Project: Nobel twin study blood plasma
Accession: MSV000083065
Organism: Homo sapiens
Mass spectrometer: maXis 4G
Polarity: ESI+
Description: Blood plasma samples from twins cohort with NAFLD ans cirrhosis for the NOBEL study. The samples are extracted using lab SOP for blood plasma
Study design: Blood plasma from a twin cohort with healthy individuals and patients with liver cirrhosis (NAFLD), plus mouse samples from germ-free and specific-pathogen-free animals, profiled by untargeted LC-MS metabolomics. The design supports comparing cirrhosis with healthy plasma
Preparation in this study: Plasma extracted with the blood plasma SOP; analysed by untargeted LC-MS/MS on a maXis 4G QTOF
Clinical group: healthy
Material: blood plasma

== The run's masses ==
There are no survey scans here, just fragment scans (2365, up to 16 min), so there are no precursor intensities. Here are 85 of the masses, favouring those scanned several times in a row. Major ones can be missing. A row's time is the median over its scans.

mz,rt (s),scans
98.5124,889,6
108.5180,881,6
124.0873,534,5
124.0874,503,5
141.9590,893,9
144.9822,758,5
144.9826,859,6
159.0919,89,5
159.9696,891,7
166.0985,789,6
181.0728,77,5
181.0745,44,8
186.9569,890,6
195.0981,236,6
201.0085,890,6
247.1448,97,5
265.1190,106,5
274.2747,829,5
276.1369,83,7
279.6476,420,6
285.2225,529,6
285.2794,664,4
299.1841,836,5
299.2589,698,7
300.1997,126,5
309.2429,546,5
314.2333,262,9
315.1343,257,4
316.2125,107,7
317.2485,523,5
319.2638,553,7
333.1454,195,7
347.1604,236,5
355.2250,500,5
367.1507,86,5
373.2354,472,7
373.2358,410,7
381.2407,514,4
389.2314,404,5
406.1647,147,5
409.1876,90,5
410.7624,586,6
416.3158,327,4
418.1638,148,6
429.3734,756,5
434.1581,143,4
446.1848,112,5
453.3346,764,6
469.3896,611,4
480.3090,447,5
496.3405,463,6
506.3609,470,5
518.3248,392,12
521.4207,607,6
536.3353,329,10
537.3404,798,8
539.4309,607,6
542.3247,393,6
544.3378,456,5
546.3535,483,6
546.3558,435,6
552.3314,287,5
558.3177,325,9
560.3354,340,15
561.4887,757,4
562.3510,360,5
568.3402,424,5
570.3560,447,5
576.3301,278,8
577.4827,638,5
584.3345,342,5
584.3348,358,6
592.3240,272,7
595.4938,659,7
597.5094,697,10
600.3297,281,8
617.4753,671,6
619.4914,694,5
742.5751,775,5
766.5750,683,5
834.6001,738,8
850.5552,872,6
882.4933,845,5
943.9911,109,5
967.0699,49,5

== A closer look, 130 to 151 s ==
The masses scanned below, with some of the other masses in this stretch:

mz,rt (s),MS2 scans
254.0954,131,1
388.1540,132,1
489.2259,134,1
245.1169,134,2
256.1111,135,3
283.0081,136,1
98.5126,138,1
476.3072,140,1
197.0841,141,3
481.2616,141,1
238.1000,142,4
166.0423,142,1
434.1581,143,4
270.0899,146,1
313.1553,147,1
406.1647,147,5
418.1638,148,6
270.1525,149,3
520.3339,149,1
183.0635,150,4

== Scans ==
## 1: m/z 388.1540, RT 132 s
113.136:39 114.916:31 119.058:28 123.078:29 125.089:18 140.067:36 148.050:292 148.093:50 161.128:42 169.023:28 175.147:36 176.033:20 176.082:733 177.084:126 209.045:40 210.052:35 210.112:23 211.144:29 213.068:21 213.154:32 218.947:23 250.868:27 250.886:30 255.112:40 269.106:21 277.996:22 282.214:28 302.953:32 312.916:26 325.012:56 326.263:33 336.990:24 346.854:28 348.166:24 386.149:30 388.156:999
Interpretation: Likely formula C19H22ClN5O2 ([M+H]+, ion C19H23ClN5O2+). Estimated probability 0.74.
Annotated peaks: 148.050 C7H6N3O+; 161.128 C7H17N2O2+; 176.082 C9H10N3O+; 388.156 C19H23ClN5O2+ (precursor)
Structure candidates for C19H22ClN5O2 [M+H]+, most likely first: 4'-hydroxytrazodone, O=c1n(CCCN2CCN(c3ccc(O)c(Cl)c3)CC2)nc2ccccn12 (14%); O=c1n(CCC[N+]2([O-])CCN(c3cccc(Cl)c3)CC2)nc2ccccn12 (6%); O=c1n(CCCN2CCN(c3ccc(Cl)c(O)c3)CC2)nc2ccccn12 (in silico) (4%); O=c1n(CCCN2CCN(c3ccc(Cl)cc3O)CC2)nc2ccccn12 (in silico) (3%); O=c1n(CCCN2CCN(c3cc(O)cc(Cl)c3)CC2)nc2ccccn12 (in silico) (3%); none of these (70%)

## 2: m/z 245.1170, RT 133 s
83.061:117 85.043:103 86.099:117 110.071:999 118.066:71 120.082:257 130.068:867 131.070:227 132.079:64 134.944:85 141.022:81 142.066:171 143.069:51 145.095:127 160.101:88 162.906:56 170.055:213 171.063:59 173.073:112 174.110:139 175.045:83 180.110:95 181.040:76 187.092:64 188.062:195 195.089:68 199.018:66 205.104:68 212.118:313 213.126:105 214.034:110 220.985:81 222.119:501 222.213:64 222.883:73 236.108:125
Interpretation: Fragments with one fitting formula: 110.071 C5H8N3+, 83.061 C4H7N2+. Formula: undetermined. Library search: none.

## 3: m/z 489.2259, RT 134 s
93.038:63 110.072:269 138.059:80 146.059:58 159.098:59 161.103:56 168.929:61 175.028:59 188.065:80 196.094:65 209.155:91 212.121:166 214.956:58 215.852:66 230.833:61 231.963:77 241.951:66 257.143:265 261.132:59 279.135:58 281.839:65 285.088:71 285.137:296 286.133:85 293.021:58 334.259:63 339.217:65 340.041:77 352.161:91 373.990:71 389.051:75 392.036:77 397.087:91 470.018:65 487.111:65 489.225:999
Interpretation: Best ion formula, uncertain: C26H29N6O4+.

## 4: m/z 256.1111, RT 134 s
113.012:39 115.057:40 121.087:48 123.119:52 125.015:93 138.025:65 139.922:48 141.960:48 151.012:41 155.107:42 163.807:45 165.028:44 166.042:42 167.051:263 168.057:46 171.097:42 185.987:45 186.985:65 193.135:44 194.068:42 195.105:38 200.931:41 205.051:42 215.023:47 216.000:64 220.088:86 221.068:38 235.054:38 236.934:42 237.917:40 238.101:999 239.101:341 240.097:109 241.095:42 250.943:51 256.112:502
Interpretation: Best ion formula, uncertain: C13H19ClNO2+.

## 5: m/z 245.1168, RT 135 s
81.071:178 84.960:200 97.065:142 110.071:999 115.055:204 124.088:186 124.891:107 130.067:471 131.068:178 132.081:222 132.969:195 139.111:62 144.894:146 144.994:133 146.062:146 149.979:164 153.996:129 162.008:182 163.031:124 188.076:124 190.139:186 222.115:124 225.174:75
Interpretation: Fragments with one fitting formula: 115.055 C9H7+, 110.071 C5H8N3+, 97.065 C6H9O+, 81.071 C6H9+. Formula: undetermined. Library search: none.

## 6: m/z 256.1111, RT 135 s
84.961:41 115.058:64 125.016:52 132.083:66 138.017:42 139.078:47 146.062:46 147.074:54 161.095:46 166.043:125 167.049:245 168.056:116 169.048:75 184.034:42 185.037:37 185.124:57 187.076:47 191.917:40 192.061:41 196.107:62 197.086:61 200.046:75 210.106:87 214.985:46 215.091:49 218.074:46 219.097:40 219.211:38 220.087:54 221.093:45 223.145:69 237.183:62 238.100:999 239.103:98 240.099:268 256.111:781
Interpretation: Likely formula C13H18ClNO2 ([M+H]+, ion C13H19ClNO2+). Estimated probability 0.77.
Annotated peaks: 125.016 C7H6Cl+; 166.043 C9H9ClN+ (C4H10O2 lost); 238.100 C13H17ClNO+ (H2O lost); 256.111 C13H19ClNO2+ (precursor)
Structure candidates for C13H18ClNO2 [M+H]+, most likely first: Radafaxine, CC1NC(C)(C)COC1(O)c1cccc(Cl)c1 (26%); hydroxybupropion, CC(NC(C)(C)CO)C(=O)c1cccc(Cl)c1 (9%); none of these (65%)

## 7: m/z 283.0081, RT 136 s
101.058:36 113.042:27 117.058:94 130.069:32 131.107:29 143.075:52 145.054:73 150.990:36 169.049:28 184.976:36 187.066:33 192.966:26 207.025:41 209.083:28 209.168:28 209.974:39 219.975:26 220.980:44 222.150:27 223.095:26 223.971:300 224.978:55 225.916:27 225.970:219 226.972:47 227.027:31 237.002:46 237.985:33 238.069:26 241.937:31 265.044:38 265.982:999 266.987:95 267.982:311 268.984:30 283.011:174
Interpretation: Likely formula C11H11BrN2O2 ([M+H]+, ion C11H12BrN2O2+). Estimated probability 0.95. Likely class: Indoles and derivatives.
Annotated peaks: 223.971 C9H7BrNO+ (C2H5NO lost); 237.002 C10H10BrN2+ (CH2O2 lost); 265.982 C11H9BrNO2+ (NH3 lost); 283.011 C11H12BrN2O2+ (precursor)
Structure candidates for C11H11BrN2O2 [M+H]+, most likely first: 2-amino-3-(6-bromo-1H-indol-3-yl)propanoic acid, NC(Cc1c[nH]c2cc(Br)ccc12)C(=O)O (28%); 5-Bromo-tryptophan, NC(Cc1c[nH]c2ccc(Br)cc12)C(=O)O (23%); none of these (49%)

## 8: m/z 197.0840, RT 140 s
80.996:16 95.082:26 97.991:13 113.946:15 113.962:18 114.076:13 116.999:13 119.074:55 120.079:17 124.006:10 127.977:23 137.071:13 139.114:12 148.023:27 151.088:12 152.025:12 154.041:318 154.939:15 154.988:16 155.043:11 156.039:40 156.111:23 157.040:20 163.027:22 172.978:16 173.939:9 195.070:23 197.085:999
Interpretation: Best ion formula, uncertain: C10H14ClN2+.

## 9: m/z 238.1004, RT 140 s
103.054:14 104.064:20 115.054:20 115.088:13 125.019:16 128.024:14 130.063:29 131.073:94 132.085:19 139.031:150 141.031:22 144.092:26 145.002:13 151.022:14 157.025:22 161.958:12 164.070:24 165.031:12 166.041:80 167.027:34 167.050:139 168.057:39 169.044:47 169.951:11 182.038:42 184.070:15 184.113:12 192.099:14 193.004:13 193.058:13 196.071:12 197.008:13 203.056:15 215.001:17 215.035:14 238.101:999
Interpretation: Composition C13H17ClNO+; not identified further. Estimated probability 0.99.
Annotated peaks: 103.054 C8H7+; 115.054 C9H7+; 131.073 C9H9N+•; 139.031 C8H8Cl+ (C5H9NO lost); 167.050 C9H10ClN+•; 168.057 C9H11ClN+ (C4H6O lost); 184.113 C13H14N+; 238.101 C13H17ClNO+ (precursor)

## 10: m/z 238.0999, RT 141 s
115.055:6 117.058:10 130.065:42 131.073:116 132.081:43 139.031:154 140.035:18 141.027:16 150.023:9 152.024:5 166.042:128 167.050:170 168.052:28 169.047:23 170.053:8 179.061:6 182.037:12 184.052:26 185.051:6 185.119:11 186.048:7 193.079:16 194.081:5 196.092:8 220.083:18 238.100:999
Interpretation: Composition C13H17ClNO+; not identified further. Estimated probability 1.00.
Annotated peaks: 130.065 C9H8N+; 131.073 C9H9N+•; 132.081 C9H10N+; 139.031 C8H8Cl+ (C5H9NO lost); 166.042 C9H9ClN+ (C4H8O lost); 167.050 C9H10ClN+•; 182.037 C9H9ClNO+ (C4H8 lost); 184.052 C9H11ClNO+ (C4H6 lost); 193.079 C12H14Cl+ (CH3NO lost); 238.100 C13H17ClNO+ (precursor)

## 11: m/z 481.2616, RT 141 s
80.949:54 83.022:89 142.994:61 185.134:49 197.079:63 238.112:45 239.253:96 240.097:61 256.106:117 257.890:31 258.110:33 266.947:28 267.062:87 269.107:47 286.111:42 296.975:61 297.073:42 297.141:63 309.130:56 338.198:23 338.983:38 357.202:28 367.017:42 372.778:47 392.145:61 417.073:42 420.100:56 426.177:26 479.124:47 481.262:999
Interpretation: Best ion formula, uncertain: C20H42NaO11+. Another ion of the same compound would help confirm this.

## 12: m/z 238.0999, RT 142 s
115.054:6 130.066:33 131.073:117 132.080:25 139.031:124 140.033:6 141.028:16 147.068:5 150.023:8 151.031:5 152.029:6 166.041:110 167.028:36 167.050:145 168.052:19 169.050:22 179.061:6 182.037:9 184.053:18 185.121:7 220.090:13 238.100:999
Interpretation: Composition C13H17ClNO+; not identified further. Estimated probability 1.00.
Annotated peaks: 115.054 C9H7+; 130.066 C9H8N+; 131.073 C9H9N+•; 139.031 C8H8Cl+ (C5H9NO lost); 166.041 C9H9ClN+ (C4H8O lost); 167.050 C9H10ClN+•; 182.037 C9H9ClNO+ (C4H8 lost); 184.053 C9H11ClNO+ (C4H6 lost); 220.090 C13H15ClN+ (H2O lost); 238.100 C13H17ClNO+ (precursor)

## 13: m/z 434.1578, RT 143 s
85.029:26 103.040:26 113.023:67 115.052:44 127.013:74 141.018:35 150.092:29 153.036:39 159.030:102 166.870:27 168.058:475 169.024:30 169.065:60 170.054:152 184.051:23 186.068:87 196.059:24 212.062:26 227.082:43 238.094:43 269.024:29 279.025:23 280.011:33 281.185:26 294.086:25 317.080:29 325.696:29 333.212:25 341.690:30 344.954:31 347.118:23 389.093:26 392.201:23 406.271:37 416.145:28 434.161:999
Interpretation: Best ion formula, uncertain: C23H25NNaO6+. Estimated probability 0.55.
Annotated peaks: 85.029 C4H5O2+; 113.023 C5H5O3+; 141.018 C6H5O4+; 150.092 C9H12NO+; 159.030 C7H6NNaO2+•; 168.058 C12H8O+•; 169.065 C12H9O+; 186.068 C12H10O2+•; 434.161 C23H25NNaO6+ (precursor)

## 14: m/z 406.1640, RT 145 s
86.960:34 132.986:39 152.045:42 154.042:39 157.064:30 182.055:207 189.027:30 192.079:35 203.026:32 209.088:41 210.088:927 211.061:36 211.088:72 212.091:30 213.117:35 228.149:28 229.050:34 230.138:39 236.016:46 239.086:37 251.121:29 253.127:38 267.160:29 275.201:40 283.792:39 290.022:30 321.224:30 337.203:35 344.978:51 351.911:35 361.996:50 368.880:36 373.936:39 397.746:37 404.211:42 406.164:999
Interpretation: Likely formula C19H24ClN5O3 ([M+H]+, ion C19H25ClN5O3+). A better scan would help confirm this. Estimated probability 0.75.
Annotated peaks: 152.045 C6H6N3O2+; 154.042 C8H9ClN+; 210.088 C9H12N3O3+; 406.164 C19H25ClN5O3+ (precursor)

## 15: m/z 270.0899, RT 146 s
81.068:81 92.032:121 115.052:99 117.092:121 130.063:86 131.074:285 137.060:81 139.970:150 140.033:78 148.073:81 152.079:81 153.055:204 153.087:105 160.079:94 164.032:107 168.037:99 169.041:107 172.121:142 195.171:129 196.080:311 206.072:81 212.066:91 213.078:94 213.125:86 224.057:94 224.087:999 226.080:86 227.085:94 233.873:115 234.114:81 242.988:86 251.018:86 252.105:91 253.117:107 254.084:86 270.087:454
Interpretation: Fragments with one fitting formula: 153.055 C8H9O3+, 117.092 C6H13O2+. Formula: undetermined. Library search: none.

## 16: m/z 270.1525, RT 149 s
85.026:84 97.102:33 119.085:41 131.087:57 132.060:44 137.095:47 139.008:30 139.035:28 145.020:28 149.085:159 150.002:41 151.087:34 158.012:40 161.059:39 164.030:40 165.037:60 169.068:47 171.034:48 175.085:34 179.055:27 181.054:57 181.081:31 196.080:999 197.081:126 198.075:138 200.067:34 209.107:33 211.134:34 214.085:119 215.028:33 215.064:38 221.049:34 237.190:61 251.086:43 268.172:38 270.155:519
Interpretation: Formula candidates: C14H24NO2S+, score 0.11. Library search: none.

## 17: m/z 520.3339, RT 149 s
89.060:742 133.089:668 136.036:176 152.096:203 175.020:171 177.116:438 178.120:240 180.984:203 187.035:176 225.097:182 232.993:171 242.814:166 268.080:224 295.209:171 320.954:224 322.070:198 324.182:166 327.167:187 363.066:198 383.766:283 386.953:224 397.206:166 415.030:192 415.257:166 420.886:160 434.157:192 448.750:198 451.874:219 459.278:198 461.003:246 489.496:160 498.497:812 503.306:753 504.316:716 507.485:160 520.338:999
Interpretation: Neutral losses: NH3 to 503.306. Fragments with one fitting formula: 89.060 C4H9O2+. Formula: undetermined. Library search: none.

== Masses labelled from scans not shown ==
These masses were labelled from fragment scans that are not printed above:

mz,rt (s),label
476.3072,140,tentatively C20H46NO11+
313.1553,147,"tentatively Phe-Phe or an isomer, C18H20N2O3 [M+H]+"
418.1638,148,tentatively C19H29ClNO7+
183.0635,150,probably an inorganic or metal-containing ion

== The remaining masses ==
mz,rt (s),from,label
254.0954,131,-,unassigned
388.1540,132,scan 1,probably C19H22ClN5O2 [M+H]+
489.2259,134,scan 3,tentatively C26H29N6O4+
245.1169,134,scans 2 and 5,unassigned
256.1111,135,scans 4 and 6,probably C13H18ClNO2 [M+H]+
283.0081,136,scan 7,probably C11H11BrN2O2 [M+H]+
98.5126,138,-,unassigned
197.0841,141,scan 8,tentatively C10H14ClN2+
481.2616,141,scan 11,tentatively C20H42NaO11+
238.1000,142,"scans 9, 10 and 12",C13H17ClNO+
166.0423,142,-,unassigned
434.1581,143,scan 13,tentatively C23H25NNaO6+
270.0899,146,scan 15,unassigned
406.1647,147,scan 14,probably C19H24ClN5O3 [M+H]+
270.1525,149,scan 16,unassigned
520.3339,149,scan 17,unassigned